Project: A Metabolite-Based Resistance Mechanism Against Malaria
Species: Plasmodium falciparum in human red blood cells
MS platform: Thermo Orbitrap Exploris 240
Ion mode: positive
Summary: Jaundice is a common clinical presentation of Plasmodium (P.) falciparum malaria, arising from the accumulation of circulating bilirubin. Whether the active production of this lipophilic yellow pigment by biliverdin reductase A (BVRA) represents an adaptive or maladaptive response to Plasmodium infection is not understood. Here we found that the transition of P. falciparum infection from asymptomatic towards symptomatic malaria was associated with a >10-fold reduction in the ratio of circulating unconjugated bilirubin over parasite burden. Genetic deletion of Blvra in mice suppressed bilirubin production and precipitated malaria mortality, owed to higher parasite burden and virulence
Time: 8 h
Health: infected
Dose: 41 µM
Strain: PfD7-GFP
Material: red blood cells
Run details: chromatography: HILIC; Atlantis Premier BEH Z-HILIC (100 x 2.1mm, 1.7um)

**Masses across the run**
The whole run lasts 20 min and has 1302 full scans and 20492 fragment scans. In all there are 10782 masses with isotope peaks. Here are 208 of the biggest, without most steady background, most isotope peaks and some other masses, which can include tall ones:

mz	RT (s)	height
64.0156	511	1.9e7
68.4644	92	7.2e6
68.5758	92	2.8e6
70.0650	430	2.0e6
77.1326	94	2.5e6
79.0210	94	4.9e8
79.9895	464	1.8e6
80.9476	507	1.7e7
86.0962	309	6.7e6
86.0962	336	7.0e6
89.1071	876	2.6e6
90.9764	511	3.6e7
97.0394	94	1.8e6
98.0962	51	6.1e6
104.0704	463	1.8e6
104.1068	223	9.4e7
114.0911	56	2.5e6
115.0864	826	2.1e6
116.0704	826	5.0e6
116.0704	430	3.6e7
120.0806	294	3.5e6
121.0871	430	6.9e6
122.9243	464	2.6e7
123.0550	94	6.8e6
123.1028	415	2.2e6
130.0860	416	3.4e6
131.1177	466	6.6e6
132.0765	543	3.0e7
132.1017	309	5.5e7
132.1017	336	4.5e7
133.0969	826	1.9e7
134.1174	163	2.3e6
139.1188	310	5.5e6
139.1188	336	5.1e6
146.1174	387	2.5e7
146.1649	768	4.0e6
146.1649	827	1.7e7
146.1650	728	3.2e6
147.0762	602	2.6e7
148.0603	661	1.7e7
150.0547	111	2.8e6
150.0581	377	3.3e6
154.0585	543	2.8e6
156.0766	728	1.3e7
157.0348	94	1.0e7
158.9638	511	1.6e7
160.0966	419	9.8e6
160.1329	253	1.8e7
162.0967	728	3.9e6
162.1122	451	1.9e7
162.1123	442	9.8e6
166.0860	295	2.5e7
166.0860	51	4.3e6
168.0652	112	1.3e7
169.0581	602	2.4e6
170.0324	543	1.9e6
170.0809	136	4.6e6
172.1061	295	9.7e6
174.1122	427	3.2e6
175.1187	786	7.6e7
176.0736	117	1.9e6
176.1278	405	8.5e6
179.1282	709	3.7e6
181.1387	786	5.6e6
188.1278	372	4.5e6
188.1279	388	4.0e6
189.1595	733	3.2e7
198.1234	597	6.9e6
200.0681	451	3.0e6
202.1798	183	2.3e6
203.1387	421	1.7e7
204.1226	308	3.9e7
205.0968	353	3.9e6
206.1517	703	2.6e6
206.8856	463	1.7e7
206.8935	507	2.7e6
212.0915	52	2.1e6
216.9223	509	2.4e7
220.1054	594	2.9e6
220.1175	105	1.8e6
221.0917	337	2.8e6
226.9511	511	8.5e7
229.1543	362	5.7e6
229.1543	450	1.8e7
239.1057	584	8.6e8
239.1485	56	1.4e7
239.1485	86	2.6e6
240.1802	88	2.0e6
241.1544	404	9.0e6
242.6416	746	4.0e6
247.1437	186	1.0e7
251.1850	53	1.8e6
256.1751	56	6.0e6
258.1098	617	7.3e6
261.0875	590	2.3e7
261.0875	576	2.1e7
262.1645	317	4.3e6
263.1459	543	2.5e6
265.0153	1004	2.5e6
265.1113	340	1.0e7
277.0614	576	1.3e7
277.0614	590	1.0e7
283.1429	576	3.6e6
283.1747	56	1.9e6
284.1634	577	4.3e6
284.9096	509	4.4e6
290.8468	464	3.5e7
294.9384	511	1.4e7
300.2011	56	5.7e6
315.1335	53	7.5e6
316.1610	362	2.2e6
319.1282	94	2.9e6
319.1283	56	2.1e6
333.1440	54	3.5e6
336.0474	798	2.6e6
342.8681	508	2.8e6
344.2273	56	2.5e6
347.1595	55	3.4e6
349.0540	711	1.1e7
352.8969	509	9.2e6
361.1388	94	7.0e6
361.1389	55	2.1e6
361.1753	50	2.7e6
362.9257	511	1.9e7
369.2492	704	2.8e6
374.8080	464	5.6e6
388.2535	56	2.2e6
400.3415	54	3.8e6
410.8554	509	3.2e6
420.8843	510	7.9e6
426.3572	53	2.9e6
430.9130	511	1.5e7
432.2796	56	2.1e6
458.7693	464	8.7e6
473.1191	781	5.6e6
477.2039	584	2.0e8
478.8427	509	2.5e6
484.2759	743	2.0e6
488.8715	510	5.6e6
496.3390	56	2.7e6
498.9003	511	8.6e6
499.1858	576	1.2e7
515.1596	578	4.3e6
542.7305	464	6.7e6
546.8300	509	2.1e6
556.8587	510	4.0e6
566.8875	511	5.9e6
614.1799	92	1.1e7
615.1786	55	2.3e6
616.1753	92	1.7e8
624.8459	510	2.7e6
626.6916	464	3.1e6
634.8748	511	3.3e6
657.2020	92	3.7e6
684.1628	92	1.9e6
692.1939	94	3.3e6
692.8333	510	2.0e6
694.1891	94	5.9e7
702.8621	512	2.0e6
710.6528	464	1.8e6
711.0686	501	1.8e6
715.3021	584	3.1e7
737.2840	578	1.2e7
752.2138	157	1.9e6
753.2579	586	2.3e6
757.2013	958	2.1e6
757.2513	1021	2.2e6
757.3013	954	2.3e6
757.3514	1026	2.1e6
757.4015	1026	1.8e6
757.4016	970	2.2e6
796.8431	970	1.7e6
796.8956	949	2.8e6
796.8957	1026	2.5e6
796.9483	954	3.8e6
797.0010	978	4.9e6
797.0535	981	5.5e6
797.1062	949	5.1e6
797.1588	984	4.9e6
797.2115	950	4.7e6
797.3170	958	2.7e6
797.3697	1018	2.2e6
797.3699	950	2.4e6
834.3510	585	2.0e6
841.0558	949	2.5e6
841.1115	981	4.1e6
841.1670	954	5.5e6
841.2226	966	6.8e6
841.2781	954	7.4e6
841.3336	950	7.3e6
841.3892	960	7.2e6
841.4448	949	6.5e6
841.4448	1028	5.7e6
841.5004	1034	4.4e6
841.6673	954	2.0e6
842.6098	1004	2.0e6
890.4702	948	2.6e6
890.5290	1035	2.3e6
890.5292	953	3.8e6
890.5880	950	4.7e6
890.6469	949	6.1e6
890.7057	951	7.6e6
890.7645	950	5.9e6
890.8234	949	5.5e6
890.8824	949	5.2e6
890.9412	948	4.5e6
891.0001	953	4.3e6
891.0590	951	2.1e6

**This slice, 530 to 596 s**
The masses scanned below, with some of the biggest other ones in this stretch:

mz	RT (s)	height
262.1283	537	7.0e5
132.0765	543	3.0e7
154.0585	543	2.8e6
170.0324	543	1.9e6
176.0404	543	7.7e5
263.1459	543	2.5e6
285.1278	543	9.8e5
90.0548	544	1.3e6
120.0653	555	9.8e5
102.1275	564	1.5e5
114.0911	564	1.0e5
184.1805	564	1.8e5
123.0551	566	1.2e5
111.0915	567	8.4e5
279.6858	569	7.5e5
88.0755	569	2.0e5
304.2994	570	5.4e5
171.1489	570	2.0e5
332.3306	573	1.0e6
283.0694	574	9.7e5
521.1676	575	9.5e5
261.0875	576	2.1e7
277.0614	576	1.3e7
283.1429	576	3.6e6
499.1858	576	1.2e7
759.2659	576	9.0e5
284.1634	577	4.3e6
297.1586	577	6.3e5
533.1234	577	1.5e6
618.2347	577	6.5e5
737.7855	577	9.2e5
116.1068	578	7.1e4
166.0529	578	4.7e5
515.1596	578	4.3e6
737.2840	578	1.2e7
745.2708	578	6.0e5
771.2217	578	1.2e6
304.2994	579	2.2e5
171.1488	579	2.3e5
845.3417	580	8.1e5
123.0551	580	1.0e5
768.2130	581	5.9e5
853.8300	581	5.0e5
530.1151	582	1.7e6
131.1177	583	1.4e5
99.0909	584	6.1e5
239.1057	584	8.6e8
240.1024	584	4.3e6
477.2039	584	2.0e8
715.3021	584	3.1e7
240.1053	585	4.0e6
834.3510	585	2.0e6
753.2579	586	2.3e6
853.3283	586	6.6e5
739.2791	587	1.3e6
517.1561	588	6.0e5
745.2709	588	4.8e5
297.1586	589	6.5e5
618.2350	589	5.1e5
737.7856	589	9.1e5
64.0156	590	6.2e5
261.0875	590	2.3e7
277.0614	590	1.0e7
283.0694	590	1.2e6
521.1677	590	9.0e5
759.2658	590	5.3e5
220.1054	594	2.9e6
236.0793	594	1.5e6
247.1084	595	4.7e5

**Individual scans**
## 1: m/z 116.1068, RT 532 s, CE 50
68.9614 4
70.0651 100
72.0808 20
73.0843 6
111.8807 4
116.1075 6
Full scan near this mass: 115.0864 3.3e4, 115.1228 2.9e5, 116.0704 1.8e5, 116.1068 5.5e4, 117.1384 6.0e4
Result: Composition C6H14NO+; not identified further.
Fragment ions:
70.0651 = C4H8N+
72.0808 = C4H10N+
116.1075 = C6H14NO+ (precursor)

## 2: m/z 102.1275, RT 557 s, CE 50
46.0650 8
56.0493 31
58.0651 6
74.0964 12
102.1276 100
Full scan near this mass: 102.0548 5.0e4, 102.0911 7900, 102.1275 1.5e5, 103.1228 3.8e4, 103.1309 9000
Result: Likely formula C6H15N ([M+H]+, ion C6H16N+).

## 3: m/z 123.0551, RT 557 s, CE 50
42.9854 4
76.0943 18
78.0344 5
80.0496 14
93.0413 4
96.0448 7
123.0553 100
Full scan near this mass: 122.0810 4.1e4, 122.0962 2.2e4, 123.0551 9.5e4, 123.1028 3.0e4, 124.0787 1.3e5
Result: Composition C6H7N2O+; not identified further.
Fragment ions:
78.0344 = C5H4N+
80.0496 = C5H6N+
96.0448 = C5H6NO+
123.0553 = C6H7N2O+ (precursor)

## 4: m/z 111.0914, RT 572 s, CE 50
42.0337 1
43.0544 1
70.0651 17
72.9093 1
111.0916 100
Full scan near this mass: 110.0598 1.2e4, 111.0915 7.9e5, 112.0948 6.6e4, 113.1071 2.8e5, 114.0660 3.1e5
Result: Composition C6H11N2+; not identified further.
Fragment ions:
42.0337 = C2H4N+
70.0651 = C4H8N+
111.0916 = C6H11N2+ (precursor)

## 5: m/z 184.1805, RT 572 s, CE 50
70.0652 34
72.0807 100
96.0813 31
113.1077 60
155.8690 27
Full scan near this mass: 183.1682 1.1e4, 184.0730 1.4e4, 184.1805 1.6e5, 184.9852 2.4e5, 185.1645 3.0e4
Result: Likely formula C10H21N3 ([M+H]+, ion C10H22N3+).
Ranked candidates for C10H21N3 [M+H]+:
N'-(3,4,5,6-tetrahydro-2H-azepin-7-yl)butane-1,4-diamine, NCCCCNC1=NCCCCC1 9%
CN(C)CCN(C)C1C=CNCC1 (in silico) 7%
none of these 84%
Fragment ions:
70.0652 = C4H8N+
72.0807 = C4H10N+
96.0813 = C6H10N+
113.1077 = C6H13N2+

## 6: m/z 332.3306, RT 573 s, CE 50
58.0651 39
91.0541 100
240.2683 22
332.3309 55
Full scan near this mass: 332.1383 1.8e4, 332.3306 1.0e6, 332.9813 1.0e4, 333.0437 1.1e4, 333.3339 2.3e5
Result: Composition C23H42N+; not identified further. Class: Benzene and substituted derivatives.
Fragment ions:
58.0651 = C3H8N+
91.0541 = C7H7+
240.2683 = C16H34N+
332.3309 = C23H42N+ (precursor)

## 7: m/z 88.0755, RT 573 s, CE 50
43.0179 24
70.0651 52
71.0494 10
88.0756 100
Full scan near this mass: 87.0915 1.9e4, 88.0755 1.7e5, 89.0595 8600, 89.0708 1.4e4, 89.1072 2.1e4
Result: Likely formula C4H9NO ([M+H]+, ion C4H10NO+).
Ranked candidates for C4H9NO [M+H]+:
3-aminobutan-2-one, CC(=O)C(C)N 12%
4-iminobutan-2-ol, CC(O)CC=N 3%
none of these 85%
Fragment ions:
43.0179 = C2H3O+
70.0651 = C4H8N+
71.0494 = C4H7O+
88.0756 = C4H10NO+ (precursor)

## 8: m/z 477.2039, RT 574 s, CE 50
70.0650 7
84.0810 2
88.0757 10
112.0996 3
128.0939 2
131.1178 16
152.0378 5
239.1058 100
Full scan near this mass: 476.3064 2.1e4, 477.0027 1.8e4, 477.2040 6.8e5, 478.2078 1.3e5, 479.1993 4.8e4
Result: Composition C16H37N4O8S2+; not identified further. Class: Diazinanes.
Fragment ions:
70.0650 = C4H8N+
88.0757 = C4H10NO+
131.1178 = C6H15N2O+
152.0378 = C4H10NO3S+

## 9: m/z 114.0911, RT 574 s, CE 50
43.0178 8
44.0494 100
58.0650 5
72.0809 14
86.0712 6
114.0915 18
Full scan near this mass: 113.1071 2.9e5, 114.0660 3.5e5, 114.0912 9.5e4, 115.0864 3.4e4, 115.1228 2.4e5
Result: Composition C6H12NO+; not identified further. Possibly formed in the source.
Fragment ions:
43.0178 = C2H3O+
44.0494 = C2H6N+
58.0650 = C3H8N+
72.0809 = C4H10N+
114.0915 = C6H12NO+ (precursor)

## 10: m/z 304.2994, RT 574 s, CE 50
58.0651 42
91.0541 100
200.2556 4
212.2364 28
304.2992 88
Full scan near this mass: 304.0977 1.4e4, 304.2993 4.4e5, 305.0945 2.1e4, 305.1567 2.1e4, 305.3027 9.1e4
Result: [M]+ of C21H38N: Benzododecinium, CCCCCCCCCCCC[N+](C)(C)Cc1ccccc1, or an isomer much like it. Class: Benzene and substituted derivatives.
Fragment ions:
58.0651 = C3H8N+
91.0541 = C7H7+
212.2364 = C14H30N+
304.2992 = C21H38N+ (precursor)

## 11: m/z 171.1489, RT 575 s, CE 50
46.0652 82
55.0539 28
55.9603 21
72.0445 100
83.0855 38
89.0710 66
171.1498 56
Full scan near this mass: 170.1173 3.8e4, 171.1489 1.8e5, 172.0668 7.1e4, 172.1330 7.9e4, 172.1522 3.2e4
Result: 3-Cyclohexyl-1,1-dimethylurea, CN(C)C(=O)NC1CCCCC1; C9H18N2O, [M+H]+. No standard was run. Class: Organic carbonic acids and derivatives.
Ranked candidates for C9H18N2O [M+H]+:
3-Cyclohexyl-1,1-dimethylurea, CN(C)C(=O)NC1CCCCC1 92%
none of these 8%
Fragment ions:
46.0652 = C2H8N+
55.0539 = C4H7+
72.0445 = C3H6NO+
83.0855 = C6H11+ (piece *C1CCCCC1)
89.0710 = C3H9N2O+
171.1498 = C9H19N2O+ (precursor)

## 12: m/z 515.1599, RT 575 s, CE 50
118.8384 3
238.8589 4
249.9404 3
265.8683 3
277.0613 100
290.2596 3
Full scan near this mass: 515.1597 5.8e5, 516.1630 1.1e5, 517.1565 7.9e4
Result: Composition C16H36KN4O8S2+; not identified further. This ion alone may not settle the call.

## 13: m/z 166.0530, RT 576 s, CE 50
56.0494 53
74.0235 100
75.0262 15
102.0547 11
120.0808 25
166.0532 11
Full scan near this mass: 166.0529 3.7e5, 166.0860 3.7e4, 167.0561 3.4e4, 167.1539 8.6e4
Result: Methionine sulfoxide, C5H11NO3S, [M+H]+, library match (level 2). SMILES CS(=O)CCC(N)C(=O)O. Belongs to Organic acids and derivatives / Carboxylic acids and derivatives.
Fragment ions:
56.0494 = C3H6N+
74.0235 = C2H4NO2+
102.0547 = C4H8NO2+ (piece *CCC(N)C(=O)O)
166.0532 = C5H12NO3S+ (precursor)

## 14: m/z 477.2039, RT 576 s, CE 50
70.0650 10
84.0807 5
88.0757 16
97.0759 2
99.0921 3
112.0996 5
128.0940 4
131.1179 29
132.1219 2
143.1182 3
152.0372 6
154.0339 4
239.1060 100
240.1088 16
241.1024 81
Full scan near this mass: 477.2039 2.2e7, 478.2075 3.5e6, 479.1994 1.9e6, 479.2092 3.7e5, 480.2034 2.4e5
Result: Composition C16H37N4O8S2+; not identified further. Class: Diazinanes.
Fragment ions:
70.0650 = C4H8N+
84.0807 = C5H10N+
88.0757 = C4H10NO+
131.1179 = C6H15N2O+
152.0372 = C4H10NO3S+
241.1024 = C7H17N2O7+

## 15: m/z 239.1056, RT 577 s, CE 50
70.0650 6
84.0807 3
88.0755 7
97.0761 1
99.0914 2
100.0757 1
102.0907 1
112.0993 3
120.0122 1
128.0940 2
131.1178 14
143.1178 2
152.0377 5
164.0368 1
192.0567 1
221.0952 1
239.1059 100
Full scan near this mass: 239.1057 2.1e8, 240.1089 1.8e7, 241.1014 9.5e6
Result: Neutral formula C8H18N2O4S ([M+H]+); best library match 4-(2-Hydroxyethyl)-1-piperazineethanesulfonic acid, SMILES O=S(=O)([O-])CCN1CC[NH+](CCO)CC1. (Diazinanes).
Fragment ions:
70.0650 = C4H8N+
84.0807 = C5H10N+
88.0755 = C4H10NO+
97.0761 = C5H9N2+
99.0914 = C5H11N2+
100.0757 = C5H10NO+
131.1178 = C6H15N2O+
143.1178 = C7H15N2O+
152.0377 = C4H10NO3S+
164.0368 = C5H10NO3S+
221.0952 = C8H17N2O3S+
239.1059 = C8H19N2O4S+ (precursor)

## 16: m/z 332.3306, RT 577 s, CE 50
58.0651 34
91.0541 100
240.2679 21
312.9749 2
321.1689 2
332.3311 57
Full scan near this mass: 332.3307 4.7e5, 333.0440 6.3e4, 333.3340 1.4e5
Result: Composition C23H42N+; not identified further. Class: Benzene and substituted derivatives.
Fragment ions:
58.0651 = C3H8N+
91.0541 = C7H7+
240.2679 = C16H34N+
332.3311 = C23H42N+ (precursor)

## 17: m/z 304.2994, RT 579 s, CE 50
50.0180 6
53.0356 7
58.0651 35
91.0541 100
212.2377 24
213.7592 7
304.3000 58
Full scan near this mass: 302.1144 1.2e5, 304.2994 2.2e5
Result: Composition C21H38N+; not identified further. Class: Benzene and substituted derivatives.
Fragment ions:
58.0651 = C3H8N+
91.0541 = C7H7+
212.2377 = C14H30N+
304.3000 = C21H38N+ (precursor)

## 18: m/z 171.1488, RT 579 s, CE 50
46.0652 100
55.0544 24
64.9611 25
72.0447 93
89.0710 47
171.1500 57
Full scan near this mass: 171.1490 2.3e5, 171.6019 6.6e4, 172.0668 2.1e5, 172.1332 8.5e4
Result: Likely formula C9H18N2O ([M+H]+, ion C9H19N2O+). Class: Organic carbonic acids and derivatives.
Ranked candidates for C9H18N2O [M+H]+:
3-Cyclohexyl-1,1-dimethylurea, CN(C)C(=O)NC1CCCCC1 31%
none of these 69%
Fragment ions:
46.0652 = C2H8N+
55.0544 = C4H7+
72.0447 = C3H6NO+
89.0710 = C3H9N2O+
171.1500 = C9H19N2O+ (precursor)

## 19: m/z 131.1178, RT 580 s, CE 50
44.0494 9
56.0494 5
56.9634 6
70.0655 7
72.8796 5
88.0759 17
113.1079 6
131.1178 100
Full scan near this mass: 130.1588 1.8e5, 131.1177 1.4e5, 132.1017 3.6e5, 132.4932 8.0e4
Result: Composition C6H15N2O+; not identified further. Possibly formed in the source.
Fragment ions:
44.0494 = C2H6N+
56.0494 = C3H6N+
70.0655 = C4H8N+
88.0759 = C4H10NO+
113.1079 = C6H13N2+
131.1178 = C6H15N2O+ (precursor)

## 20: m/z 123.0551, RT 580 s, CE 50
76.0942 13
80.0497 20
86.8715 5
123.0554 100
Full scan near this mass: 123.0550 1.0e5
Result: Likely formula C6H6N2O ([M+H]+, ion C6H7N2O+).
Ranked candidates for C6H6N2O [M+H]+:
Nicotinamide, NC(=O)c1cccnc1 43%
Isonicotinamide, NC(=O)c1ccncc1 10%
4H-pyrrolo[1,2-e][1,2,5]oxadiazine, C1=NOc2cccn2C1 6%
none of these 41%
Fragment ions:
80.0497 = C5H6N+
123.0554 = C6H7N2O+ (precursor)

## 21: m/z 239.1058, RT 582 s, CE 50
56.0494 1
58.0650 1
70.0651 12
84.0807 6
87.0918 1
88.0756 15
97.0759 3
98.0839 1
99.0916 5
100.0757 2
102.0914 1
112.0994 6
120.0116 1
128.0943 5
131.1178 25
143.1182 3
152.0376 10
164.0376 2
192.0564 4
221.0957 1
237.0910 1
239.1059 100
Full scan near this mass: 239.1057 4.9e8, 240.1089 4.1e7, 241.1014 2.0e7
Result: C8H18N2O4S, seen as [M+H]+. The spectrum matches 4-(2-Hydroxyethyl)-1-piperazineethanesulfonic acid, O=S(=O)([O-])CCN1CC[NH+](CCO)CC1 (MSI level 2). Class: Diazinanes.
Fragment ions:
58.0650 = C3H8N+
70.0651 = C4H8N+
84.0807 = C5H10N+
88.0756 = C4H10NO+
97.0759 = C5H9N2+
99.0916 = C5H11N2+
100.0757 = C5H10NO+
131.1178 = C6H15N2O+
143.1182 = C7H15N2O+
152.0376 = C4H10NO3S+
164.0376 = C5H10NO3S+
221.0957 = C8H17N2O3S+
239.1059 = C8H19N2O4S+ (precursor)

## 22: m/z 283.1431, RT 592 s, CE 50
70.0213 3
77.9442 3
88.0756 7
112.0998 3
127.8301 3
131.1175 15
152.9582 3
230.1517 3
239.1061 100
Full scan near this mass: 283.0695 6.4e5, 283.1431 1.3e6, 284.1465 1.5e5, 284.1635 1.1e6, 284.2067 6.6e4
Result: Tentative formulas, best first: C17H19N2O2+ 0.50. Fragments with one fitting formula: 131.1175 C6H15N2O+, 88.0756 C4H10NO+.

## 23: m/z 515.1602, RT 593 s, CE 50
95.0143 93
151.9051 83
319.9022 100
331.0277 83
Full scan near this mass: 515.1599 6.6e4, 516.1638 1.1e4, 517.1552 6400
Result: Tentative composition C16H36KN4O8S2+. This ion alone may not settle the call. Much of the strong signal is not assigned to this ion.

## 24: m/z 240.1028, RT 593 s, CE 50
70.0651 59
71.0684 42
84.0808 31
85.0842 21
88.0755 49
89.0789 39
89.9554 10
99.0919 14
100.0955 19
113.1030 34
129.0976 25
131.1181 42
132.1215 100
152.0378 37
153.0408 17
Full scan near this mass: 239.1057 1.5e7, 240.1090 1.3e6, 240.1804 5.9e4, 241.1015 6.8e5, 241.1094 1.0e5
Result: Fragments with one fitting formula: 131.1181 C6H15N2O+, 99.0919 C5H11N2+, 88.0755 C4H10NO+, 84.0808 C5H10N+, 70.0651 C4H8N+. The spectrum may be mixed.

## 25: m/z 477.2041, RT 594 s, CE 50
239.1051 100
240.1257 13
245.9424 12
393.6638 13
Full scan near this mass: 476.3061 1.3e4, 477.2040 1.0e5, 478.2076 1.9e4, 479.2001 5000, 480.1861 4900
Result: This mass peaks at the same time as that of scan 15, and together they fit one molecule, C8H18N2O4S, as [M+H]+ there and [2M+H]+ here. [2M+H]+ of C8H18N2O4S, probably 4-(2-Hydroxyethyl)-1-piperazineethanesulfonic acid, O=S(=O)(O)CCN1CCN(CCO)CC1. Class: Diazinanes. This ion alone may not settle the call.
Fragment ions:
240.1257 = C9H22NO4S+

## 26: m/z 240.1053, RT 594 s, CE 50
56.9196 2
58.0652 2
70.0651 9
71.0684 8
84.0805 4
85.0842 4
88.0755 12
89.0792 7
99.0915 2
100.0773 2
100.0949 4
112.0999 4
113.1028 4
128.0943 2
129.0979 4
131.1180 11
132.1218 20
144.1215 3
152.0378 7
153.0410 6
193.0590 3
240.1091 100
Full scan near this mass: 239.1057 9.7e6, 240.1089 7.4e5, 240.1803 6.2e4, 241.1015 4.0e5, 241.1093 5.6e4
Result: Fragments with one fitting formula: 88.0755 C4H10NO+, 84.0805 C5H10N+, 70.0651 C4H8N+, 58.0652 C3H8N+. The spectrum may be mixed.

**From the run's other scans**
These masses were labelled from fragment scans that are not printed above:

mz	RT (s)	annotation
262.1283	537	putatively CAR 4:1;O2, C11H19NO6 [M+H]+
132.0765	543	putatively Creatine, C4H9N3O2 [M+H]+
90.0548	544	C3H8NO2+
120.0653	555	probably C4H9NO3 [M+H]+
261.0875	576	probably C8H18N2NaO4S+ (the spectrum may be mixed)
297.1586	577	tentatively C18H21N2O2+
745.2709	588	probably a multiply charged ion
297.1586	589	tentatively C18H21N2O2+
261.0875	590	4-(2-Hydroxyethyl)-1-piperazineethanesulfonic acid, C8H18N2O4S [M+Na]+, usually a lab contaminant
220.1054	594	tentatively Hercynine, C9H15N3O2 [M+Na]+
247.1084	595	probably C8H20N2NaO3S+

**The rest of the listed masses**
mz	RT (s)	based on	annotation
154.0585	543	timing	probably [M+Na]+ of the molecule that gives 132.0765 (putatively Creatine)
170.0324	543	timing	probably [M+K]+ of the molecule that gives 132.0765 (putatively Creatine)
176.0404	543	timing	probably [M+2Na-H]+ of the molecule that gives 132.0765 (putatively Creatine)
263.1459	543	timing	probably [2M+H]+ of the molecule that gives 132.0765 (putatively Creatine)
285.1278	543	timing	probably [2M+Na]+ of the molecule that gives 132.0765 (putatively Creatine)
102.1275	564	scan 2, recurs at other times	probably C6H15N [M+H]+ (perhaps background, or a peak's tail)
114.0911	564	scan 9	C6H12NO+
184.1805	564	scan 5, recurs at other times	probably C10H21N3 [M+H]+ (perhaps background, or a peak's tail)
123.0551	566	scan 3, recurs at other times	C6H7N2O+ (perhaps background, or a peak's tail)
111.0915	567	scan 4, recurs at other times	C6H11N2+ (perhaps background, or a peak's tail)
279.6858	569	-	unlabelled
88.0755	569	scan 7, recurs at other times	probably C4H9NO [M+H]+ (perhaps background, or a peak's tail)
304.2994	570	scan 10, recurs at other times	Benzododecinium or an isomer, C21H38N [M]+, usually a lab contaminant (perhaps background, or a peak's tail)
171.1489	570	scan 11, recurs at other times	3-Cyclohexyl-1,1-dimethylurea, C9H18N2O [M+H]+ (perhaps background, or a peak's tail)
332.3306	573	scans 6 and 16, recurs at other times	C23H42N+ (perhaps background, or a peak's tail)
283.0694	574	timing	probably [M+2Na-H]+ of the molecule that gives 261.0875 (C8H18N2O4S)
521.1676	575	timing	probably [M+2Na-H]+ of the molecule that gives 515.1596 (C16H36N4O8S2)
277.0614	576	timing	probably [M+K]+ of the molecule that gives 261.0875 (C8H18N2O4S)
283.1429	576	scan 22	unlabelled
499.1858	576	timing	probably [M+Na]+ of the molecule that gives 515.1596 (C16H36N4O8S2)
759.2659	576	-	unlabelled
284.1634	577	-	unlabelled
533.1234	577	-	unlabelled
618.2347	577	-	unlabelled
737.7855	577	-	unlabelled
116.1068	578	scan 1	C6H14NO+
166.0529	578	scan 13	putatively Methionine sulfoxide, C5H11NO3S [M+H]+
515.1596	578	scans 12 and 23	probably C16H36KN4O8S2+, which with 499.1858 and 521.1676 fits [M+K]+ of C16H36N4O8S2
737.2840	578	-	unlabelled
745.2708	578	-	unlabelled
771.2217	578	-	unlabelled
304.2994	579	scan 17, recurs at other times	C21H38N+ (perhaps background, or a peak's tail)
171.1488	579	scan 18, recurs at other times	probably C9H18N2O [M+H]+ (perhaps background, or a peak's tail)
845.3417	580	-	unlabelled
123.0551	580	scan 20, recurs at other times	probably C6H6N2O [M+H]+ (perhaps background, or a peak's tail)
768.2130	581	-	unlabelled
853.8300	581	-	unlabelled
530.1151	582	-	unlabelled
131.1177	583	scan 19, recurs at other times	C6H15N2O+ (perhaps background, or a peak's tail)
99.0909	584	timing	probably an in-source fragment of the molecule that gives 239.1057 (C8H18N2O4S), usually a lab contaminant
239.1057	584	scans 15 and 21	putatively 4-(2-Hydroxyethyl)-1-piperazineethanesulfonic acid, C8H18N2O4S [M+H]+, usually a lab contaminant
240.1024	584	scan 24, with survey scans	probably an isotope peak of 239.1057
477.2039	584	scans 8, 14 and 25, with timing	probably [2M+H]+ of the molecule that gives 239.1057 (C8H18N2O4S), usually a lab contaminant
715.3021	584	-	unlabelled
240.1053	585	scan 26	unlabelled
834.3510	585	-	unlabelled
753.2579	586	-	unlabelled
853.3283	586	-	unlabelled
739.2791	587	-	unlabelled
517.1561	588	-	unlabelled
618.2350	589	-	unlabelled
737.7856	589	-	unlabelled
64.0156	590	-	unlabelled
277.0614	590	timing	probably [M+K]+ of the molecule that gives 261.0875 (C8H18N2O4S), usually a lab contaminant
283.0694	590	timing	probably [M+2Na-H]+ of the molecule that gives 261.0875 (C8H18N2O4S), usually a lab contaminant
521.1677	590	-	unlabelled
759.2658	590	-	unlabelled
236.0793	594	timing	probably [M+K]+ of the molecule that gives 220.1054 (tentatively Hercynine)

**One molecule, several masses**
- At 543 s, 6 masses probably come from one molecule, putatively Creatine (C4H9N3O2): 132.0765 [M+H]+, 154.0585 [M+Na]+, 170.0324 [M+K]+, 176.0404 [M+2Na-H]+, 263.1459 [2M+H]+ and 285.1278 [2M+Na]+.
- At 576 s, 3 masses probably come from one molecule, C8H18N2O4S: 261.0875 [M+Na]+, 277.0614 [M+K]+ and 283.0694 [M+2Na-H]+.
- At 578 s, 3 masses probably come from one molecule, C16H36N4O8S2: 515.1596 [M+K]+, 499.1858 [M+Na]+ and 521.1676 [M+2Na-H]+.
- At 584 s, 3 masses probably come from one molecule, putatively 4-(2-Hydroxyethyl)-1-piperazineethanesulfonic acid (C8H18N2O4S), usually a lab contaminant: 239.1057 [M+H]+, 477.2039 [2M+H]+ and 99.0909 fragment.
- At 590 s, 3 masses probably come from one molecule, 4-(2-Hydroxyethyl)-1-piperazineethanesulfonic acid (C8H18N2O4S), usually a lab contaminant: 261.0875 [M+Na]+, 277.0614 [M+K]+ and 283.0694 [M+2Na-H]+.
- At 594 s, 2 masses probably come from one molecule, tentatively Hercynine (C9H15N3O2): 220.1054 [M+Na]+ and 236.0793 [M+K]+.